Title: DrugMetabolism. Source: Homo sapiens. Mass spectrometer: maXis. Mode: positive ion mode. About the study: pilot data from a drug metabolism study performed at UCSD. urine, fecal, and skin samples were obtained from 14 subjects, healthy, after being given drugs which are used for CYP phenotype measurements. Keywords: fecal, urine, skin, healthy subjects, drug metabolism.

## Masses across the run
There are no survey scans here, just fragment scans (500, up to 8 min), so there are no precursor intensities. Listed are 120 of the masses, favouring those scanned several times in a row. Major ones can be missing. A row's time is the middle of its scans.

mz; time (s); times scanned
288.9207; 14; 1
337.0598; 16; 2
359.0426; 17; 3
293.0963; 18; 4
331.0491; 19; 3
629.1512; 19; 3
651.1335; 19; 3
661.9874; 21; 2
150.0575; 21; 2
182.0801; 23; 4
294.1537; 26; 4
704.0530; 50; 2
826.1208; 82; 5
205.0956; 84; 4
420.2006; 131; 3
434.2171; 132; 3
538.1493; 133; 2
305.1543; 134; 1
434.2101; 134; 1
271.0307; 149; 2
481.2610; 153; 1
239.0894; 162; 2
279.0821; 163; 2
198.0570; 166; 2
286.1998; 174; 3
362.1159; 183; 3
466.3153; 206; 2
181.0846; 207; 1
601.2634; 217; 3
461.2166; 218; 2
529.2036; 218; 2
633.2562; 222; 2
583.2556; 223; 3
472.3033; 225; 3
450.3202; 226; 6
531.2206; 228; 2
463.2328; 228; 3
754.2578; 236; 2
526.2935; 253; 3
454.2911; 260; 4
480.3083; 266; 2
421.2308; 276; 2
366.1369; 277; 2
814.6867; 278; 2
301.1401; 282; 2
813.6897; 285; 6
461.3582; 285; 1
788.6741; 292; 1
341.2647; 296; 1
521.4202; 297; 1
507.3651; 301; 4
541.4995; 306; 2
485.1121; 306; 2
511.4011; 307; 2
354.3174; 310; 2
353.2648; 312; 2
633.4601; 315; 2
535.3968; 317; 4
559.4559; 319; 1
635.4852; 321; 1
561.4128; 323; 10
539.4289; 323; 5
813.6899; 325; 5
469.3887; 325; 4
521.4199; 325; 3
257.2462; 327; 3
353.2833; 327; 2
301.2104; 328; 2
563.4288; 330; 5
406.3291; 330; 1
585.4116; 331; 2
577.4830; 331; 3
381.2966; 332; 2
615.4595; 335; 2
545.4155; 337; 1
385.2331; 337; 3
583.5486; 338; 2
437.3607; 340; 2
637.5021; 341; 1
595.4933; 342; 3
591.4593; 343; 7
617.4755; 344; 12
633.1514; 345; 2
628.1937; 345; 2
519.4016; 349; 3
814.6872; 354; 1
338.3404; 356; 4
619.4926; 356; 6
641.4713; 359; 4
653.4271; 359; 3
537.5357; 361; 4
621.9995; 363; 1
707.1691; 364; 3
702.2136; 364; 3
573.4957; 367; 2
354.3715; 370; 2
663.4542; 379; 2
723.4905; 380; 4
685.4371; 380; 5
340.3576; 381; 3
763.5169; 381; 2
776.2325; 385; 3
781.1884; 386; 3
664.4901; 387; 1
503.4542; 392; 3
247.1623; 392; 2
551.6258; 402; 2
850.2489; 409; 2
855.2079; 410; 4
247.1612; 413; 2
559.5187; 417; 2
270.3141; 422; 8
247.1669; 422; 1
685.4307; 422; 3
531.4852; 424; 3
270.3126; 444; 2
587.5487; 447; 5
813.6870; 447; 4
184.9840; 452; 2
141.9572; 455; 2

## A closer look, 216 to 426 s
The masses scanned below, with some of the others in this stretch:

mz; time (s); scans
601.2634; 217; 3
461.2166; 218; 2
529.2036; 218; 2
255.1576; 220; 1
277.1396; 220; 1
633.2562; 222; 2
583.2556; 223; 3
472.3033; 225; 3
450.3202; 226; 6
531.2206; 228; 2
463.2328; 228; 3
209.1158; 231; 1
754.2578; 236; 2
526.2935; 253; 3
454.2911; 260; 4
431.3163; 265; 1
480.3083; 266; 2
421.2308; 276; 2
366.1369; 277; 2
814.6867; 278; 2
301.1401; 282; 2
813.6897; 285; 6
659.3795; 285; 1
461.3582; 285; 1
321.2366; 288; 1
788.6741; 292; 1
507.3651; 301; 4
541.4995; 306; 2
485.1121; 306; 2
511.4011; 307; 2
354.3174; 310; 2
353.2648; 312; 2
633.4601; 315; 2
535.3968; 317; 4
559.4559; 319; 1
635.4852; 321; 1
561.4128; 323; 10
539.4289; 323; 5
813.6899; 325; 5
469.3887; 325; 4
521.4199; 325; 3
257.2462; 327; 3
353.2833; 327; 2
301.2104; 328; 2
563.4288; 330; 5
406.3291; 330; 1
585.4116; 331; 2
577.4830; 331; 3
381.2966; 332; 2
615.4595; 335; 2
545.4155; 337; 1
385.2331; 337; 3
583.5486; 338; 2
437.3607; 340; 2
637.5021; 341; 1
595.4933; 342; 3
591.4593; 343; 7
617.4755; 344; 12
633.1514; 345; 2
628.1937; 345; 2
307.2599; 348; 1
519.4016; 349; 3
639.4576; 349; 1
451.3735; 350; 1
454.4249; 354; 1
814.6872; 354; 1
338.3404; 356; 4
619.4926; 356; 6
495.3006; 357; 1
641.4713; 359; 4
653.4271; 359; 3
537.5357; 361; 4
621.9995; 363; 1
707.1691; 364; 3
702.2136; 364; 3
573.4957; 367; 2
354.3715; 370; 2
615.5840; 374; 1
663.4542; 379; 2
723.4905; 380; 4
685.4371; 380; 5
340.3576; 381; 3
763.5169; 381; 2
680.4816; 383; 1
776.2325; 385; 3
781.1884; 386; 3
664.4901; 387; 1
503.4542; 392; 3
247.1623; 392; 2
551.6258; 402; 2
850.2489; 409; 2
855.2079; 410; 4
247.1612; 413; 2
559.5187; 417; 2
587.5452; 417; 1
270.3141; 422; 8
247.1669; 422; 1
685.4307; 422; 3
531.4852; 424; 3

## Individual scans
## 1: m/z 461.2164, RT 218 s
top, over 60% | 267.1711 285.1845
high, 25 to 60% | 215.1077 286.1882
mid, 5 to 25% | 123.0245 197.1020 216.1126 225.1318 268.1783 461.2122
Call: Ion formula probably C25H33O8+.
Annotated peaks:
197.1020 = C7H17O6+
215.1077 = C14H15O2+
225.1318 = C9H21O6+
267.1711 = C19H23O+ (loss of C6H10O7)
285.1845 = C19H25O2+ (loss of C6H8O6)
461.2122 = C25H33O8+ (precursor)

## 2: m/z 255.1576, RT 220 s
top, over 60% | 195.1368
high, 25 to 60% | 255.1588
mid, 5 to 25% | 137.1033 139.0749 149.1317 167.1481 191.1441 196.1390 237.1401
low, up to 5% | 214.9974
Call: Composition C12H24NaO4+; not identified further. This scan alone may not settle the call.
Annotated peaks:
139.0749 = C8H11O2+
149.1317 = C11H17+
195.1368 = C12H19O2+

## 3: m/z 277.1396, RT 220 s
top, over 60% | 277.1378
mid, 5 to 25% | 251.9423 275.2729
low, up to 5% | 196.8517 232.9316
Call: Composition C14H22NaO4+; not identified further. This ion alone may not settle the call.

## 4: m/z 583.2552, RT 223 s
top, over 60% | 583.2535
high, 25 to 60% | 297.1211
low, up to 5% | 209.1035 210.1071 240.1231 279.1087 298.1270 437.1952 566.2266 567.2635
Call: Likely formula C33H34N4O6 ([M+H]+, ion C33H35N4O6+).
Annotated peaks:
209.1035 = C9H13N4O2+
210.1071 = C6H16N3O5+
240.1231 = C12H18NO4+
437.1952 = C27H25N4O2+ (loss of C6H10O4)
566.2266 = C33H32N3O6+ (loss of NH3)
583.2535 = C33H35N4O6+ (precursor)

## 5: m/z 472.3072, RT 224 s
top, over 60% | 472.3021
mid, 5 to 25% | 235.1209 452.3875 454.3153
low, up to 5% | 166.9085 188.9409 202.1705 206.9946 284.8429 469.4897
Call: Ion formula probably C26H43NNaO5+. This ion alone may not settle the call.

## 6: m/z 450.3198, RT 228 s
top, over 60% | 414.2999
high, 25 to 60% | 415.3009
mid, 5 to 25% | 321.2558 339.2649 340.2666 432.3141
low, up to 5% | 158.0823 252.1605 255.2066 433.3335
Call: [M+H]+ of C26H43NO5; best candidate, uncertain: glycodeoxycholic acid, CC(CCC(=O)NCC(=O)O)C1CCC2C3CCC4CC(O)CCC4(C)C3CC(O)C12C. Likely class: Steroids and steroid derivatives. This scan alone may not settle the call.
Annotated peaks:
321.2558 = C24H33+
339.2649 = C24H35O+
414.2999 = C26H40NO3+ (loss of 2 H2O)
Chance of each structure for C26H43NO5 [M+H]+:
glycodeoxycholic acid, CC(CCC(=O)NCC(=O)O)C1CCC2C3CCC4CC(O)CCC4(C)C3CC(O)C12C: 0.54
Glycohyodeoxycholic acid, CC(CCC(=O)NCC(=O)O)C1CCC2C3CC(O)C4CC(O)CCC4(C)C3CCC12C: 0.08
none of these: 0.38

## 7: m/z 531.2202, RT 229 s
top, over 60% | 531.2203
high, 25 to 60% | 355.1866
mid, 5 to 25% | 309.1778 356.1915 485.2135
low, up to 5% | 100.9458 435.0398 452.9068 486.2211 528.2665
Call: Ion formula probably C26H36NaO10+. This scan alone may not settle the call.
Annotated peaks:
355.1866 = C20H28NaO4+ (loss of C6H8O6)
485.2135 = C25H34NaO8+ (loss of CH2O2)
531.2203 = C26H36NaO10+ (precursor)

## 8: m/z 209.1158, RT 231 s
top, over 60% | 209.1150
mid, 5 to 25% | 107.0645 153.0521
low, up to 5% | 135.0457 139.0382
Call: Composition C12H17O3+; not identified further. This scan alone may not settle the call.

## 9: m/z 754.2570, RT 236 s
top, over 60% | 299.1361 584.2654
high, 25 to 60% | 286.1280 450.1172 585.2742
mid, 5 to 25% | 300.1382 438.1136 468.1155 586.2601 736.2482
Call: Tentative formulas, best first: C34H44NO18+ 0.48. Losses from the precursor: H2O to 736.2482.

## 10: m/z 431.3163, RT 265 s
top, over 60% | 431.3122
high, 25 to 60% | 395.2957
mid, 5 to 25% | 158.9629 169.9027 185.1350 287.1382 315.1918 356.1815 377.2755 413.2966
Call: Ion formula probably C27H43O4+.

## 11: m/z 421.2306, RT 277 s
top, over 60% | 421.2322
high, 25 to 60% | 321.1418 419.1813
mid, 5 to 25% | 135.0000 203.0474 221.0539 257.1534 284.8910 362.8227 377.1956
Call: Ion formula probably C18H39NaO7P+.

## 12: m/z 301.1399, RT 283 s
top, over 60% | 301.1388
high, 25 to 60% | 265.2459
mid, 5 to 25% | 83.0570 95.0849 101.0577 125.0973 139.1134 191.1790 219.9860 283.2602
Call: Ion formula probably C16H22NaO4+. This scan alone may not settle the call.

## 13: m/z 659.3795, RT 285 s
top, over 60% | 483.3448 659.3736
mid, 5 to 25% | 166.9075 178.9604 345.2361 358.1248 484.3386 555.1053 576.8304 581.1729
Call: Ion formula probably C35H56NaO10+. This scan alone may not settle the call.
Annotated peaks:
345.2361 = C20H34NaO3+
659.3736 = C35H56NaO10+ (precursor)

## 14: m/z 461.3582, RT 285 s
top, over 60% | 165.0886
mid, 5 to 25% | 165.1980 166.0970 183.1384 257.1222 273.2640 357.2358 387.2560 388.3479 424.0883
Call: Ion formula probably C29H49O4+. This scan alone may not settle the call.
Annotated peaks:
165.0886 = C10H13O2+
183.1384 = C11H19O2+
Chance of each structure for C29H48O4 [M+H]+:
13'-carboxy-alpha-tocopherol, Cc1c(C)c2c(c(C)c1O)CCC(C)(CCCC(C)CCCC(C)CCCC(C)C(=O)O)O2: 0.25
none of these: 0.75

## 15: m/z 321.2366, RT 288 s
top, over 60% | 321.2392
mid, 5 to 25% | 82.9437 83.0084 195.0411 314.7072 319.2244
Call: Composition C18H34NaO3+; not identified further. This ion alone may not settle the call.

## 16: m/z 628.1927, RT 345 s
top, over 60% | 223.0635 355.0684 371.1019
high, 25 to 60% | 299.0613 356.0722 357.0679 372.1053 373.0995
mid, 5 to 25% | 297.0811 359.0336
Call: Unassigned.

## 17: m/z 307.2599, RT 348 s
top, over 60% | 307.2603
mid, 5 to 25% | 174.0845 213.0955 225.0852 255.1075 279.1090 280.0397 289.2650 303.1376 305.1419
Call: Composition C18H36NaO2+; not identified further. This ion alone may not settle the call.

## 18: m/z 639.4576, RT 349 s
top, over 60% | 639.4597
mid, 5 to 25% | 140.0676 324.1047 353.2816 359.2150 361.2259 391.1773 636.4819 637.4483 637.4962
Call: Ion formula probably C38H64NaO6+. This scan alone may not settle the call.

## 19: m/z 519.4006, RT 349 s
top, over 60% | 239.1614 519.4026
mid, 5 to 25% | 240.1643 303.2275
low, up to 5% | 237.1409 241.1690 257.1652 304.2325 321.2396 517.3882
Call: Ion formula probably C32H55O5+. This scan alone may not settle the call.
Annotated peaks:
239.1614 = C14H23O3+
303.2275 = C20H31O2+
519.4026 = C32H55O5+ (precursor)

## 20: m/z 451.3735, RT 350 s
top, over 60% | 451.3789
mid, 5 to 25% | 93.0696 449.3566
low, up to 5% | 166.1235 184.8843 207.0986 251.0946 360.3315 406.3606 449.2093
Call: Fragments with one fitting formula: 166.1235 C10H16NO+.

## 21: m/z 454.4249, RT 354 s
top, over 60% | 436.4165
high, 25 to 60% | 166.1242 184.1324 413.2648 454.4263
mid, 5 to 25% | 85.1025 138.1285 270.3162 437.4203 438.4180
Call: Composition C28H56NO3+; not identified further. This scan alone may not settle the call.
Annotated peaks:
138.1285 = C9H16N+
184.1324 = C10H18NO2+
270.3162 = C18H40N+ (loss of C10H16O3)
436.4165 = C28H54NO2+ (loss of H2O)
454.4263 = C28H56NO3+ (precursor)

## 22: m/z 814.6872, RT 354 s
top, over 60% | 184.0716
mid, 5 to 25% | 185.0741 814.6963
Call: Likely the lipid SM 42:2;O2 (C47H93N2O6P, [M+H]+). What was isolated is the M+1 isotope of that ion.

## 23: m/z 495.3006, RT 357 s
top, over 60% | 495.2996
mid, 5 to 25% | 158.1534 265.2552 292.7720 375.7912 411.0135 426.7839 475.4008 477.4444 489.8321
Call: Composition C29H45NaO3P+; not identified further. This ion alone may not settle the call.

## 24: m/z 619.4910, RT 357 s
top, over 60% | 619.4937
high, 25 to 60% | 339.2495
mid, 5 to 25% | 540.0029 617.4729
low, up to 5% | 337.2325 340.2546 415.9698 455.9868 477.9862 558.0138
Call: Ion formula probably C38H67O6+. This scan alone may not settle the call.
Annotated peaks:
337.2325 = C20H33O4+
339.2495 = C20H35O4+
619.4937 = C38H67O6+ (precursor)
Chance of each structure for C38H66O6 [M+H]+:
(5-hexadecanoyloxy-4-oxopyran-2-yl)methyl hexadecanoate, CCCCCCCCCCCCCCCC(=O)OCc1cc(=O)c(OC(=O)CCCCCCCCCCCCCCC)co1: 0.09
CCCCCCCCCCCCCCCOC(=O)c1coc(COC(=O)CCCCCCCCCCCCCCC)cc1=O: 0.03
none of these: 0.88

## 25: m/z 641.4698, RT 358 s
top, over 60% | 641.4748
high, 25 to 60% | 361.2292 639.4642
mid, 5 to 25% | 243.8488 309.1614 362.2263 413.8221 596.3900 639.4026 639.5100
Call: Ion formula probably C40H65O6+. This scan alone may not settle the call.

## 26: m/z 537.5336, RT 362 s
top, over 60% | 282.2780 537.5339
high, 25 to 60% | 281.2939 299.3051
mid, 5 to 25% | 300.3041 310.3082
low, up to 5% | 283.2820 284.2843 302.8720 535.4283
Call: [M+H]+ of C34H68N2O2; a weak lead is N-[2-(hexadecanoylamino)ethyl]hexadecanamide, CCCCCCCCCCCCCCCC(=O)NCCNC(=O)CCCCCCCCCCCCCCC or something close to it. Likely class: Fatty Acyls.
Annotated peaks:
281.2939 = C18H37N2+
282.2780 = C18H36NO+
299.3051 = C18H39N2O+
310.3082 = C20H40NO+
537.5339 = C34H69N2O2+ (precursor)

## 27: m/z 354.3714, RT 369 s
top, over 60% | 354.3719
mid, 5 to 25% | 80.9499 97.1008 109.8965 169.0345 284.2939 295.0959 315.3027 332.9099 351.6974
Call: Ion formula probably C23H48NO+. This scan alone may not settle the call.

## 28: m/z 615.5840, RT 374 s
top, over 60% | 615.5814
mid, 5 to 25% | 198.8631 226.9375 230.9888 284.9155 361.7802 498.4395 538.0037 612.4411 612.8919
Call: Ion formula probably C38H76N2NaO2+. This ion alone may not settle the call.

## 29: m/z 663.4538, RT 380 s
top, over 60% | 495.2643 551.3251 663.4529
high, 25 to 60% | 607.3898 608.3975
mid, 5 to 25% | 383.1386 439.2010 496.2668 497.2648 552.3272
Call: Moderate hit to Tris(2,4-di-tert-butylphenyl)phosphate, CC(C)(C)c1ccc(OP(=O)(Oc2ccc(C(C)(C)C)cc2C(C)(C)C)Oc2ccc(C(C)(C)C)cc2C(C)(C)C)c(C(C)(C)C)c1; C42H63O4P as [M+H]+. The formula is firmer than the structure. Compound class: Organic acids and derivatives / Organic phosphoric acids and derivatives.
Annotated peaks:
383.1386 = C22H24O4P+
439.2010 = C26H32O4P+
495.2643 = C30H40O4P+ (loss of C12H24)
551.3251 = C34H48O4P+ (loss of C8H16)
607.3898 = C38H56O4P+ (loss of C4H8)
663.4529 = C42H64O4P+ (precursor)

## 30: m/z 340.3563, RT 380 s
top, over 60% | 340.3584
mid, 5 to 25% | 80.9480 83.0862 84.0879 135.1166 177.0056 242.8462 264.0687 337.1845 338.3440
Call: Ion formula probably C22H46NO+. This scan alone may not settle the call.

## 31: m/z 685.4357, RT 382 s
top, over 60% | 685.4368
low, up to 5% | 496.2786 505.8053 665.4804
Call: Elutes with scan 29, and the two masses fit one molecule, C42H63O4P, as [M+H]+ there and [M+Na]+ here. That would make the ion C42H63NaO4P+.

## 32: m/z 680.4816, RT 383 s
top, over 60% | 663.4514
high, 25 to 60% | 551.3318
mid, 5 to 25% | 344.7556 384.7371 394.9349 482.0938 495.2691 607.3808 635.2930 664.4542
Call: Comes out with scan 29, and the two masses fit one molecule, C42H63O4P, as [M+H]+ there and [M+NH4]+ here. Likely Tris(2,4-di-tert-butylphenyl)phosphate, CC(C)(C)c1ccc(OP(=O)(Oc2ccc(C(C)(C)C)cc2C(C)(C)C)Oc2ccc(C(C)(C)C)cc2C(C)(C)C)c(C(C)(C)C)c1 (C42H63O4P, [M+NH4]+). Likely class: Organic phosphoric acids and derivatives. This scan alone may not settle the call.
Annotated peaks:
551.3318 = C34H48O4P+ (loss of C8H19N)
663.4514 = C42H64O4P+ (loss of NH3)
Chance of each structure for C42H63O4P [M+NH4]+:
Tris(2,4-di-tert-butylphenyl)phosphate, CC(C)(C)c1ccc(OP(=O)(Oc2ccc(C(C)(C)C)cc2C(C)(C)C)Oc2ccc(C(C)(C)C)cc2C(C)(C)C)c(C(C)(C)C)c1: 0.75
none of these: 0.25

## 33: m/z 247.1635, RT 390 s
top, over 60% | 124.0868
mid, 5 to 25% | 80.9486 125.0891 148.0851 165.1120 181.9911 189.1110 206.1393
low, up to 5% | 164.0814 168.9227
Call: Ion formula probably C12H19N6+. This scan alone may not settle the call.
Annotated peaks:
124.0868 = C6H10N3+ (loss of C6H9N3)
148.0851 = C8H10N3+ (loss of C4H9N3)
165.1120 = C8H13N4+ (loss of C4H6N2)
189.1110 = C10H13N4+ (loss of C2H6N2)
206.1393 = C10H16N5+ (loss of C2H3N)

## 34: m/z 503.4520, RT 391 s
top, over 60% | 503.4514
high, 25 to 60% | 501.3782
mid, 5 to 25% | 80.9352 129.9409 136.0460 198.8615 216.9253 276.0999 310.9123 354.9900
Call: Composition C30H60N2NaO2+; not identified further. This ion alone may not settle the call. Some main peaks are unassigned, so the spectrum may be mixed.

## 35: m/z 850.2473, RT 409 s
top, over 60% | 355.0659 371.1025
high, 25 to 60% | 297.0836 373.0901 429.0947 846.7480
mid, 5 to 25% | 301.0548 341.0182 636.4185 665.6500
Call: Reads as siloxane background ion. This scan alone may not settle the call.

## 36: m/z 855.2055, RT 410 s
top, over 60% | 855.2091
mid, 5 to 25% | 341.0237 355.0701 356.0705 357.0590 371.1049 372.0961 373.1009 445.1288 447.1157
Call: Reads as siloxane background ion. This scan alone may not settle the call.

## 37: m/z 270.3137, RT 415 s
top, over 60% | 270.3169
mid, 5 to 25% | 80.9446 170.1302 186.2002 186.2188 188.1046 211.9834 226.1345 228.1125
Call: Composition C18H40N+; not identified further. This scan alone may not settle the call.

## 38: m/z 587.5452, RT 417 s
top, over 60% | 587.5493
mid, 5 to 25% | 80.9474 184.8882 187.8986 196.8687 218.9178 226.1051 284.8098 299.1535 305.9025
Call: Ion formula probably C36H72N2NaO2+. This ion alone may not settle the call.

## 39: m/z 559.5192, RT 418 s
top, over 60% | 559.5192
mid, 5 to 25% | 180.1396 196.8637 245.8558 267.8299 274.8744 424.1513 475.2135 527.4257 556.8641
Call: Composition C34H68N2NaO2+; not identified further. This ion alone may not settle the call. Some main peaks are unassigned, so the spectrum may be mixed.

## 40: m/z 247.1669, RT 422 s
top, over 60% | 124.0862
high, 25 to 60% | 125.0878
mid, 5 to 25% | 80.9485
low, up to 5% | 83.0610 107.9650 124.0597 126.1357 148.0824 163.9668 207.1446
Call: Composition C12H19N6+; not identified further. This scan alone may not settle the call.
Annotated peaks:
124.0862 = C6H10N3+ (loss of C6H9N3)

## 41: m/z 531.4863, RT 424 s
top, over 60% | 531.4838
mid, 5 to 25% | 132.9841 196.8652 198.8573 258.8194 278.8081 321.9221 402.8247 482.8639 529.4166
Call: Composition C32H64N2NaO2+; not identified further. This ion alone may not settle the call.

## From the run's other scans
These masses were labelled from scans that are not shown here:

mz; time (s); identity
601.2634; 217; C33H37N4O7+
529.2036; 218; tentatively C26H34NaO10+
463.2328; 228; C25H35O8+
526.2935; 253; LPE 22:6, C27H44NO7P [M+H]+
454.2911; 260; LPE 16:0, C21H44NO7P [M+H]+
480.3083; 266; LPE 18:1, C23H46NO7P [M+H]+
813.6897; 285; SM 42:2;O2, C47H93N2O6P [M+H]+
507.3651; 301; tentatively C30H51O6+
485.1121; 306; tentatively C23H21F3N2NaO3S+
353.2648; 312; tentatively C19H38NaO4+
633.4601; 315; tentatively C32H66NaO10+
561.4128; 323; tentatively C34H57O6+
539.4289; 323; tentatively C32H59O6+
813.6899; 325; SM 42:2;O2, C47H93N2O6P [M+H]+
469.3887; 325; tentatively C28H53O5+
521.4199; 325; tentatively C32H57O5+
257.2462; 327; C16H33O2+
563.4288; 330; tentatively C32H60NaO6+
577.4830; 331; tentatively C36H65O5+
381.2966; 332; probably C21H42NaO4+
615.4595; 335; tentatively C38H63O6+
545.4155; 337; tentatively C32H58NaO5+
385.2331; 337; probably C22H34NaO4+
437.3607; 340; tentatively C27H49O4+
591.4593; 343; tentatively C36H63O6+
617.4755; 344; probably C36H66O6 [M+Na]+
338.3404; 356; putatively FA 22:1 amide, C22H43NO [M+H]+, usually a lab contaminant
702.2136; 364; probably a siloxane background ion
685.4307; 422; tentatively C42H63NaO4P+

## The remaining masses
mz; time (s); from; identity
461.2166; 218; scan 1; tentatively C25H33O8+
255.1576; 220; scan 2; probably C12H24NaO4+
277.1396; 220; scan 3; probably C14H22NaO4+
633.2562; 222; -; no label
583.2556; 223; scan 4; probably C33H34N4O6 [M+H]+
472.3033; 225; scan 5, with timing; probably [M+Na]+ of the molecule that gives 450.3202 (tentatively glycodeoxycholic acid)
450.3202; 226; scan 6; tentatively glycodeoxycholic acid, C26H43NO5 [M+H]+
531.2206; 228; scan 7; tentatively C26H36NaO10+
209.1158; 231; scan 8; probably C12H17O3+
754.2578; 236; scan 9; no label
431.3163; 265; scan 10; tentatively C27H43O4+
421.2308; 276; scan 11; tentatively C18H39NaO7P+
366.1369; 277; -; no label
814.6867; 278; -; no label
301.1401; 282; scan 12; tentatively C16H22NaO4+
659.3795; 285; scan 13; tentatively C35H56NaO10+
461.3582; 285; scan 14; tentatively C29H49O4+
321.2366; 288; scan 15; probably C18H34NaO3+
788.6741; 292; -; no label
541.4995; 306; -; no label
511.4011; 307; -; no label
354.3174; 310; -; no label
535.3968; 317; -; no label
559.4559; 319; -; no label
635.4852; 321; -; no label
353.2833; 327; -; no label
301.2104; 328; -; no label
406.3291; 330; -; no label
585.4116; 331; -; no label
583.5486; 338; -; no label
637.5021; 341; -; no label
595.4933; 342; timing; probably [M+H]+ of the molecule that gives 617.4755 (C36H66O6)
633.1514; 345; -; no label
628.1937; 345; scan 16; no label
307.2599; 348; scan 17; probably C18H36NaO2+
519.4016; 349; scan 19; tentatively C32H55O5+
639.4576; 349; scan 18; tentatively C38H64NaO6+
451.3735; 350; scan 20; no label
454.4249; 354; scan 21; probably C28H56NO3+
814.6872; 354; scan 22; perhaps an isotope peak of C47H94N2O6P+
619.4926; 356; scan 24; tentatively C38H67O6+
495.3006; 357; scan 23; probably C29H45NaO3P+
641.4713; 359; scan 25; tentatively C40H65O6+
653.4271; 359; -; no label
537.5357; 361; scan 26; tentatively N-[2-(hexadecanoylamino)ethyl]hexadecanamide or an isomer, C34H68N2O2 [M+H]+, usually a lab contaminant
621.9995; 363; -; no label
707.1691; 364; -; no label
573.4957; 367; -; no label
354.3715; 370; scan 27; tentatively C23H48NO+
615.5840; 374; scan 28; tentatively C38H76N2NaO2+
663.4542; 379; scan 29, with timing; probably [M+H]+ of the molecule that gives 680.4816 (likely Tris(2,4-di-tert-butylphenyl)phosphate), usually a lab contaminant
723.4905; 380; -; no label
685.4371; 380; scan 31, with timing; probably [M+Na]+ of the molecule that gives 680.4816 (likely Tris(2,4-di-tert-butylphenyl)phosphate), usually a lab contaminant
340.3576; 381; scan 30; tentatively C22H46NO+
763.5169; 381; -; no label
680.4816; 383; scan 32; likely Tris(2,4-di-tert-butylphenyl)phosphate, C42H63O4P [M+NH4]+, usually a lab contaminant
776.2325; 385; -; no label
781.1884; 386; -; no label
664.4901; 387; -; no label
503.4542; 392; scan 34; probably C30H60N2NaO2+ (the spectrum may be mixed)
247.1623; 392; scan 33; tentatively C12H19N6+
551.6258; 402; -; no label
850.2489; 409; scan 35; probably a siloxane background ion
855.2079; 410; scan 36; probably a siloxane background ion
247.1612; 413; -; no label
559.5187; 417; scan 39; probably C34H68N2NaO2+ (the spectrum may be mixed)
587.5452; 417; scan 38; tentatively C36H72N2NaO2+
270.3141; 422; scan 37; probably C18H40N+
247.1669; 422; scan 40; probably C12H19N6+
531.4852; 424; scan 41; probably C32H64N2NaO2+

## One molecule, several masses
- At 226 s, 2 masses probably come from one molecule, tentatively glycodeoxycholic acid (C26H43NO5): 450.3202 [M+H]+ and 472.3033 [M+Na]+.
- At 344 s, 2 masses probably come from one molecule, C36H66O6: 617.4755 [M+Na]+ and 595.4933 [M+H]+.
- At 383 s, 3 masses probably come from one molecule, likely Tris(2,4-di-tert-butylphenyl)phosphate (C42H63O4P), usually a lab contaminant: 680.4816 [M+NH4]+, 663.4542 [M+H]+ and 685.4371 [M+Na]+.